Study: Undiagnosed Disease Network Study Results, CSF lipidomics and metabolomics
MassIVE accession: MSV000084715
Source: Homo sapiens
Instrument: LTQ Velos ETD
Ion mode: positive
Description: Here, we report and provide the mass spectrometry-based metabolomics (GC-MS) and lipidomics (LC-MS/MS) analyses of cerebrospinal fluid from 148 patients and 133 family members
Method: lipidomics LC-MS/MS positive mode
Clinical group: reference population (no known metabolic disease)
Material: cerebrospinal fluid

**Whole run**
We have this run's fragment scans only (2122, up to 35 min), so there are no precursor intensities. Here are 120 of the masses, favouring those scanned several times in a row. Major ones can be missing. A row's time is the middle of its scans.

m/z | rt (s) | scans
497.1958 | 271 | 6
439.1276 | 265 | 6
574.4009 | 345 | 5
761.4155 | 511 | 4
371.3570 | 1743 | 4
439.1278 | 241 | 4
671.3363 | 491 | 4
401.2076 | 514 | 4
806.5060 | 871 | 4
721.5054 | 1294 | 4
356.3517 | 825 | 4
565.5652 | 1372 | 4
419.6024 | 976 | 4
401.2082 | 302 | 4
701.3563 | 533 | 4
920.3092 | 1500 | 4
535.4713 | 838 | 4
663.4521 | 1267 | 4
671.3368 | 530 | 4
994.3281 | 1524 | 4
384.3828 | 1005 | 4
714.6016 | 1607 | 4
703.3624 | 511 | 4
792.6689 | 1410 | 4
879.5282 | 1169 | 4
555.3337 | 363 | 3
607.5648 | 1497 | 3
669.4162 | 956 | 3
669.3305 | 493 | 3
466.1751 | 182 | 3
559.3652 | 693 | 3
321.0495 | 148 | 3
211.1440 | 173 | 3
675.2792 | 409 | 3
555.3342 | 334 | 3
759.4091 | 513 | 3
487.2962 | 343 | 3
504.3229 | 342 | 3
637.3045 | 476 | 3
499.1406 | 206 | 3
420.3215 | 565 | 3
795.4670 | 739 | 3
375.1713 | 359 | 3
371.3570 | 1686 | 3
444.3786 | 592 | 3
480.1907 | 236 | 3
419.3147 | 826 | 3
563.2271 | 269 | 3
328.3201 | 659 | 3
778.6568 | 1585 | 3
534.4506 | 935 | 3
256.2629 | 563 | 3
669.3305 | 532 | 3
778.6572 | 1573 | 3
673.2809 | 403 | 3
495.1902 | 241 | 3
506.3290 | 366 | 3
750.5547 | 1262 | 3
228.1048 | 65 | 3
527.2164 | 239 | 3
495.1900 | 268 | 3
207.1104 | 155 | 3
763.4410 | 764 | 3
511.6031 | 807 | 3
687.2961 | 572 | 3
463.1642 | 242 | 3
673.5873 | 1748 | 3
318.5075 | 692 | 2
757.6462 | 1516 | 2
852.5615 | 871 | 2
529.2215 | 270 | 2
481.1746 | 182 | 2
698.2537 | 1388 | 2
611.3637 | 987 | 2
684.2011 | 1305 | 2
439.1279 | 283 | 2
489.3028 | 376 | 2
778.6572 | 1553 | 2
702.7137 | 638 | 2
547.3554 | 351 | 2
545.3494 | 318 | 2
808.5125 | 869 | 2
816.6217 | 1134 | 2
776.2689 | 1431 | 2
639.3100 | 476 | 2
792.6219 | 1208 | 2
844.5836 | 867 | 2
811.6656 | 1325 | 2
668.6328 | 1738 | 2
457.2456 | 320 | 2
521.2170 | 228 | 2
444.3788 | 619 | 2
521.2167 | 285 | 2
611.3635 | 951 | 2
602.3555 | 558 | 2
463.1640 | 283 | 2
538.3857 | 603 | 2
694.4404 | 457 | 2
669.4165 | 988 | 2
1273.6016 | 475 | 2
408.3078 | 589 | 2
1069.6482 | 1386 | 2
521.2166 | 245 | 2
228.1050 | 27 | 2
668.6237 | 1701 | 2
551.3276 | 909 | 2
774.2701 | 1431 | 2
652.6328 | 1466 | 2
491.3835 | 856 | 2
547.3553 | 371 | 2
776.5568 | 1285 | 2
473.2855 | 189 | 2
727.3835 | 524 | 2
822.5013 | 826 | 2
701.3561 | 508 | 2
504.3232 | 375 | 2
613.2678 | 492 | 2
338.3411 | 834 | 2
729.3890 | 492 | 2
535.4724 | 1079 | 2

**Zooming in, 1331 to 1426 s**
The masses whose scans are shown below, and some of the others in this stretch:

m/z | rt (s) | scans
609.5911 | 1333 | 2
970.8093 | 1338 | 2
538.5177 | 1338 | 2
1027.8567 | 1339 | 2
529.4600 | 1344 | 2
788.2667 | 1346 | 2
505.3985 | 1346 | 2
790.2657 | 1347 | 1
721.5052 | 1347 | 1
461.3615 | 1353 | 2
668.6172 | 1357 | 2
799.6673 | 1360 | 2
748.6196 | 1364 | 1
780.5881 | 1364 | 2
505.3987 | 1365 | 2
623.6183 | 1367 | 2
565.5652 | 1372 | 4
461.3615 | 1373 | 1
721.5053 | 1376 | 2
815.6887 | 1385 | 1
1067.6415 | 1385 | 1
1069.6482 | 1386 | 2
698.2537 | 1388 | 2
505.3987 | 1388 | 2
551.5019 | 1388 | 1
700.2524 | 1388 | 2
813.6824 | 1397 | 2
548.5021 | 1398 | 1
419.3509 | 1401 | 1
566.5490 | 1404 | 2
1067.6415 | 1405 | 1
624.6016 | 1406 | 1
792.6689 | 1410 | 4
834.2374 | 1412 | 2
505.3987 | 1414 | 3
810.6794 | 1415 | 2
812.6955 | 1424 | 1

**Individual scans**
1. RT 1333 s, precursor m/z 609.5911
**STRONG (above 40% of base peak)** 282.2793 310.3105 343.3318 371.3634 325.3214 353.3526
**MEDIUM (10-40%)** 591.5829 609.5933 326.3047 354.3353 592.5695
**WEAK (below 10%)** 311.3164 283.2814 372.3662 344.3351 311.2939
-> Likely formula C38H76N2O3 ([M+H]+, ion C38H77N2O3+). Class: Fatty Acyls.
Peaks:
  609.5933: C38H77N2O3+ precursor
  592.5695: C38H74NO3+
  591.5829: C38H75N2O2+
  371.3634: C22H47N2O2+
  354.3353: C22H44NO2+
  353.3526: C22H45N2O+
  343.3318: C20H43N2O2+
  326.3047: C20H40NO2+
  325.3214: C20H41N2O+
  310.3105: C20H40NO+
  282.2793: C18H36NO+

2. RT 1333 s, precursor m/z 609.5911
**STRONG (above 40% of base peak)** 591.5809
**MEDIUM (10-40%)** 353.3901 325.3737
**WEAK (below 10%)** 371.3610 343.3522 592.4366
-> Likely formula C38H76N2O3 ([M+H]+, ion C38H77N2O3+). Class: Fatty Acyls. This scan alone may not settle the call.
Peaks:
  591.5809: C38H75N2O2+
  371.3610: C22H47N2O2+
  353.3901: C23H49N2+

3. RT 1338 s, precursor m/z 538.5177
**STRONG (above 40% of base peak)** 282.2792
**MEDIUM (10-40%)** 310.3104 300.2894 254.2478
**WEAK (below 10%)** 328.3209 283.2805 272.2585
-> Likely formula C34H67NO3 ([M+H]+, ion C34H68NO3+). Class: Fatty Acyls.
Possible structures for C34H67NO3 [M+H]+ (probability):
  0.25 2-(hexadecanoylamino)ethyl hexadecanoate, CCCCCCCCCCCCCCCC(=O)NCCOC(=O)CCCCCCCCCCCCCCC
  0.06 N-hexadecanoyl-N-(2-hydroxyethyl)hexadecanamide, CCCCCCCCCCCCCCCC(=O)N(CCO)C(=O)CCCCCCCCCCCCCCC
  0.69 something else
Peaks:
  328.3209: C20H42NO2+
  310.3104: C20H40NO+
  300.2894: C18H38NO2+
  282.2792: C18H36NO+
  254.2478: C16H32NO+

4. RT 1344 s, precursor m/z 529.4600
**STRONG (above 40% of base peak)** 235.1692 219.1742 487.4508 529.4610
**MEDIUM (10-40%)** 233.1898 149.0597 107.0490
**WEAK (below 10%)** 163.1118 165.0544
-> Best ion formula, uncertain: C35H61O3+.
Possible structures for C35H60O3 [M+H]+ (probability):
  0.12 CCCCCCCCCCCCCCCCCCOC(=O)C=Cc1cc(C(C)(C)C)c(O)c(C(C)(C)C)c1
  0.88 something else
Peaks:
  529.4610: C35H61O3+ precursor
  487.4508: C33H59O2+
  235.1692: C15H23O2+
  233.1898: C16H25O+
  219.1742: C15H23O+
  163.1118: C11H15O+
  149.0597: C9H9O2+
  107.0490: C7H7O+

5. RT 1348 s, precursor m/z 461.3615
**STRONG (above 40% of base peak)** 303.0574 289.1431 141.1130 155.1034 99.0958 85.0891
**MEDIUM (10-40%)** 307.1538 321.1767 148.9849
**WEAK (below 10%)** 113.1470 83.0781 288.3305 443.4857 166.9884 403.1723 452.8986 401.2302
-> Composition C29H49O4+; not identified further. This scan alone may not settle the call. Much of the strong signal is not assigned to this ion.

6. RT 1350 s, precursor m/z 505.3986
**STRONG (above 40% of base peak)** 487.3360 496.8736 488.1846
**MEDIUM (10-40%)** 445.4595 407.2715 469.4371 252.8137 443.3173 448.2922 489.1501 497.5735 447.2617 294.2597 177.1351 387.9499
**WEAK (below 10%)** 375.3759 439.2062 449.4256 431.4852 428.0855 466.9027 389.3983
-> Best ion formula, uncertain: C30H53N2O4+. This scan alone may not settle the call. Much of the strong signal is not assigned to this ion.

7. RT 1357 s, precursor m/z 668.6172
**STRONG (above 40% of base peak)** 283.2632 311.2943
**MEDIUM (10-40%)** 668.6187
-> Best ion formula, uncertain: C41H82NO5+.
Peaks:
  668.6187: C41H82NO5+ precursor
  311.2943: C20H39O2+
  283.2632: C18H35O2+

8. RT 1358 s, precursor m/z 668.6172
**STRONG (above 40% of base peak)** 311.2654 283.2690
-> Best ion formula, uncertain: C41H82NO5+. Much of the strong signal is not assigned to this ion.

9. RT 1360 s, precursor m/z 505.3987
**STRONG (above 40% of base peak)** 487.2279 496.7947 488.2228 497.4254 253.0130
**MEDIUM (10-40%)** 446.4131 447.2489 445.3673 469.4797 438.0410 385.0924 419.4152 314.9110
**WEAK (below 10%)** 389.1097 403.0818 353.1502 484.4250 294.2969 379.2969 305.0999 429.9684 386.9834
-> Best ion formula, uncertain: C30H53N2O4+. This scan alone may not settle the call. Much of the strong signal is not assigned to this ion.

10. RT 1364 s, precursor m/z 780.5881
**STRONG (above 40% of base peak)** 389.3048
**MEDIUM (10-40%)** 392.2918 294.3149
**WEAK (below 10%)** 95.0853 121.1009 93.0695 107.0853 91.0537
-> Composition C45H83NO7P+; not identified further. Class: Glycerophospholipids. This scan alone may not settle the call.
Peaks:
  389.3048: C25H41O3+
  294.3149: C20H40N+
  121.1009: C9H13+
  95.0853: C7H11+

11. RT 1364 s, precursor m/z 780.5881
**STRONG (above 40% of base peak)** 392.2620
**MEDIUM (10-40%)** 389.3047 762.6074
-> Composition C45H83NO7P+; not identified further. This scan alone may not settle the call.

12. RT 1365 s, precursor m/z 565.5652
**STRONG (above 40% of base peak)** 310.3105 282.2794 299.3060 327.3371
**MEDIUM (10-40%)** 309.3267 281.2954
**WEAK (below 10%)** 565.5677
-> [M+H]+ of C36H72N2O2; probably N-[2-(hexadecanoylamino)ethyl]octadecanamide, CCCCCCCCCCCCCCCCCC(=O)NCCNC(=O)CCCCCCCCCCCCCCC or a near isomer. Class: Fatty Acyls.
Peaks:
  565.5677: C36H73N2O2+ precursor
  327.3371: C20H43N2O+
  310.3105: C20H40NO+
  309.3267: C20H41N2+
  299.3060: C18H39N2O+
  282.2794: C18H36NO+
  281.2954: C18H37N2+

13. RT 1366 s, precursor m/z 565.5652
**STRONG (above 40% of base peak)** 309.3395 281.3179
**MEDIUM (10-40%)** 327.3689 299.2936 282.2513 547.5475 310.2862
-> [M+H]+ of C36H72N2O2; a weak lead is N-[2-(hexadecanoylamino)ethyl]octadecanamide, CCCCCCCCCCCCCCCCCC(=O)NCCNC(=O)CCCCCCCCCCCCCCC or something close to it. This scan alone may not settle the call.
Peaks:
  299.2936: C19H39O2+
  281.3179: C20H41+

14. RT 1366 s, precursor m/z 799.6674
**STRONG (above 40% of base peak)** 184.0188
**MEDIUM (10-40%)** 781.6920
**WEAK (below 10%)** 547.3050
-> Best ion formula, uncertain: C46H92N2O6P+. This scan alone may not settle the call.

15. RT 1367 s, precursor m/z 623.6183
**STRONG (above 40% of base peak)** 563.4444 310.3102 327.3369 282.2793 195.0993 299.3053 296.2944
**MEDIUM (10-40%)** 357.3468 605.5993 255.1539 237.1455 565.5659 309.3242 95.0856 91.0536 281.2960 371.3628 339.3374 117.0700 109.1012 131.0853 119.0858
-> Likely inorganic or metal-containing ion. This scan alone may not settle the call.

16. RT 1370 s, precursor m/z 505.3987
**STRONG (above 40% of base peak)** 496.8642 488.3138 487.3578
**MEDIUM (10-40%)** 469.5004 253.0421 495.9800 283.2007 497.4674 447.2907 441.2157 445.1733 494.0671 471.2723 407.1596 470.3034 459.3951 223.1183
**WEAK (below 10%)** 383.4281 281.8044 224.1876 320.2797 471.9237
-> Best ion formula, uncertain: C30H53N2O4+. This scan alone may not settle the call.

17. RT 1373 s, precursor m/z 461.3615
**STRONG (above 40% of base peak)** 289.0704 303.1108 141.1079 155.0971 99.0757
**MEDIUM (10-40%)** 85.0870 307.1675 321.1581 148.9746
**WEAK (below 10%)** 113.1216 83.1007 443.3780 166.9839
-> Composition C29H49O4+; not identified further. This scan alone may not settle the call. Much of the strong signal is not assigned to this ion.

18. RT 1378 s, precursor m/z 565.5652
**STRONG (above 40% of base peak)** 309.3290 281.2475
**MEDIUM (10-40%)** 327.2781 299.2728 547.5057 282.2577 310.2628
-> [M+H]+ of C36H72N2O2; a weak lead is N-[2-(hexadecanoylamino)ethyl]octadecanamide, CCCCCCCCCCCCCCCCCC(=O)NCCNC(=O)CCCCCCCCCCCCCCC or something close to it. This scan alone may not settle the call.
Peaks:
  309.3290: C20H41N2+
  299.2728: C22H35+
  281.2475: C18H33O2+

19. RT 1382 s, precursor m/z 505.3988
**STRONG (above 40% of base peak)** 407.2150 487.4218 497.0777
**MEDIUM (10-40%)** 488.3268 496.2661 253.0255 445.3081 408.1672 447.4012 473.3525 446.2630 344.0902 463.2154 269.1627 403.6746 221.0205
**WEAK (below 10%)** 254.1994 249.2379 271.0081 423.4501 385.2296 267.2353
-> Best ion formula, uncertain: C30H53N2O4+. This scan alone may not settle the call. Much of the strong signal is not assigned to this ion.

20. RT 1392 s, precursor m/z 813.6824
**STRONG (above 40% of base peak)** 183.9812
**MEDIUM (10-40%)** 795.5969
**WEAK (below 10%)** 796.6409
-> Best ion formula, uncertain: C47H94N2O6P+. This scan alone may not settle the call.

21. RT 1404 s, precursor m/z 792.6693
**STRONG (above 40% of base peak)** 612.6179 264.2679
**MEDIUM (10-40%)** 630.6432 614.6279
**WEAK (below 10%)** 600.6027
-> Likely formula C48H91NO8 ([M+H-H2O]+, ion C48H90NO7+).
Peaks:
  614.6279: C42H80NO+
  264.2679: C18H34N+

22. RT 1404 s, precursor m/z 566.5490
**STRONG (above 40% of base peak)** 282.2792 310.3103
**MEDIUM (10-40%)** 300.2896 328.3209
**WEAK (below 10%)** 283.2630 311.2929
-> Likely formula C36H71NO3 ([M+H]+, ion C36H72NO3+). Class: Fatty Acyls.
Possible structures for C36H71NO3 [M+H]+ (probability):
  0.06 N-hexadecanoyl-N-(2-hydroxyethyl)octadecanamide, CCCCCCCCCCCCCCCCCC(=O)N(CCO)C(=O)CCCCCCCCCCCCCCC
  0.03 CCCCCCCCCCCCCCCCCC(=O)NCCOC(=O)CCCCCCCCCCCCCCC (in silico)
  0.03 CCCCCCCCCCCCCCCCCC(=O)OCCNC(=O)CCCCCCCCCCCCCCC (in silico)
  0.88 something else
Peaks:
  328.3209: C20H42NO2+
  310.3103: C20H40NO+
  300.2896: C18H38NO2+
  283.2630: C18H35O2+
  282.2792: C18H36NO+

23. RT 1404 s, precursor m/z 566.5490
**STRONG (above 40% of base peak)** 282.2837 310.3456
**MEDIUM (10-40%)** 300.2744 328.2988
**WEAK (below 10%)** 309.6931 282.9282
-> Best ion formula, uncertain: C36H72NO3+. This scan alone may not settle the call. Much of the strong signal is not assigned to this ion.

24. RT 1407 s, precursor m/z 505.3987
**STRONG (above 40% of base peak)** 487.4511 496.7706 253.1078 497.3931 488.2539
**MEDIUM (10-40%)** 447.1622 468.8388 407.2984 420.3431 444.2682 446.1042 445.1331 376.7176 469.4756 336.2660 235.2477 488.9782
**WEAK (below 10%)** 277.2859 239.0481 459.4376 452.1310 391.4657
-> Best ion formula, uncertain: C30H53N2O4+. This scan alone may not settle the call.

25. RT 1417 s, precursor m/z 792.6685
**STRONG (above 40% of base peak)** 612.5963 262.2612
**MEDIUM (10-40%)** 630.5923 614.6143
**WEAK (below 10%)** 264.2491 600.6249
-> A weak lead: HexCer 42:2;O2, C48H91NO8, [M+H-H2O]+. This scan alone may not settle the call.
Peaks:
  630.5923: C45H76N+
  614.6143: C38H80NO4+
  612.5963: C38H78NO4+

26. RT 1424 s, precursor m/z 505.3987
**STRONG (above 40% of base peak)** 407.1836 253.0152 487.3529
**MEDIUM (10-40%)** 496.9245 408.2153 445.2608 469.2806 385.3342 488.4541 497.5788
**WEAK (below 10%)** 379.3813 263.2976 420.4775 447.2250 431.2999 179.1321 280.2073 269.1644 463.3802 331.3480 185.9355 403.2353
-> Best ion formula, uncertain: C30H53N2O4+. This scan alone may not settle the call.

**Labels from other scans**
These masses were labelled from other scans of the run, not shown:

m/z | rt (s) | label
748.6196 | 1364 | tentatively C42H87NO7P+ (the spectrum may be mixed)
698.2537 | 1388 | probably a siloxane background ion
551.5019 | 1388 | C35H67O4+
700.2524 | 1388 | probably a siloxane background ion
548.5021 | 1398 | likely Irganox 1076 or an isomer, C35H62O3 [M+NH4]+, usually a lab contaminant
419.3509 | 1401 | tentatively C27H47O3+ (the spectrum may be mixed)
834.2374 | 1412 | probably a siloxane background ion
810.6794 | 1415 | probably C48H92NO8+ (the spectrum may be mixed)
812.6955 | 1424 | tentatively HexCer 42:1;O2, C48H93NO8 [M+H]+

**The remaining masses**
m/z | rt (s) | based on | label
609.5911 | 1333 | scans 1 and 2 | probably C38H76N2O3 [M+H]+
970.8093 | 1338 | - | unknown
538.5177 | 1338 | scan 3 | probably C34H67NO3 [M+H]+
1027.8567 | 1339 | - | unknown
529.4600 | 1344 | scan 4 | tentatively C35H61O3+
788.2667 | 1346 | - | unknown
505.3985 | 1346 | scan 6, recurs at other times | tentatively C30H53N2O4+ (the spectrum may be mixed) (perhaps background, or a peak's tail)
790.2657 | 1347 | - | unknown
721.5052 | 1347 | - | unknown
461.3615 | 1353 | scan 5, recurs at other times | probably C29H49O4+ (the spectrum may be mixed) (perhaps background, or a peak's tail)
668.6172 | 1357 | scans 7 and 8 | tentatively C41H82NO5+
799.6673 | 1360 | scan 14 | tentatively C46H92N2O6P+
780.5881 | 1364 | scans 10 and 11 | probably C45H83NO7P+
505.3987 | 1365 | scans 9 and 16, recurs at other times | tentatively C30H53N2O4+ (the spectrum may be mixed) (perhaps background, or a peak's tail)
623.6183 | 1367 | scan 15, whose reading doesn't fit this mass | unknown
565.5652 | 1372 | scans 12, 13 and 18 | likely N-[2-(hexadecanoylamino)ethyl]octadecanamide or an isomer, C36H72N2O2 [M+H]+, usually a lab contaminant
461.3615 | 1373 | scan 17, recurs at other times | probably C29H49O4+ (the spectrum may be mixed) (perhaps background, or a peak's tail)
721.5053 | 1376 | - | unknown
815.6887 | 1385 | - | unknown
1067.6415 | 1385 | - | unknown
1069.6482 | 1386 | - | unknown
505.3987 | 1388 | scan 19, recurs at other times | tentatively C30H53N2O4+ (the spectrum may be mixed) (perhaps background, or a peak's tail)
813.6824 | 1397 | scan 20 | tentatively C47H94N2O6P+
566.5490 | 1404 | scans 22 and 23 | probably C36H71NO3 [M+H]+
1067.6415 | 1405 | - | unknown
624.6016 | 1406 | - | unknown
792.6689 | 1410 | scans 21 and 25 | tentatively HexCer 42:2;O2, C48H91NO8 [M+H-H2O]+
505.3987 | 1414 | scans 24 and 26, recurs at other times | tentatively C30H53N2O4+ (perhaps background, or a peak's tail)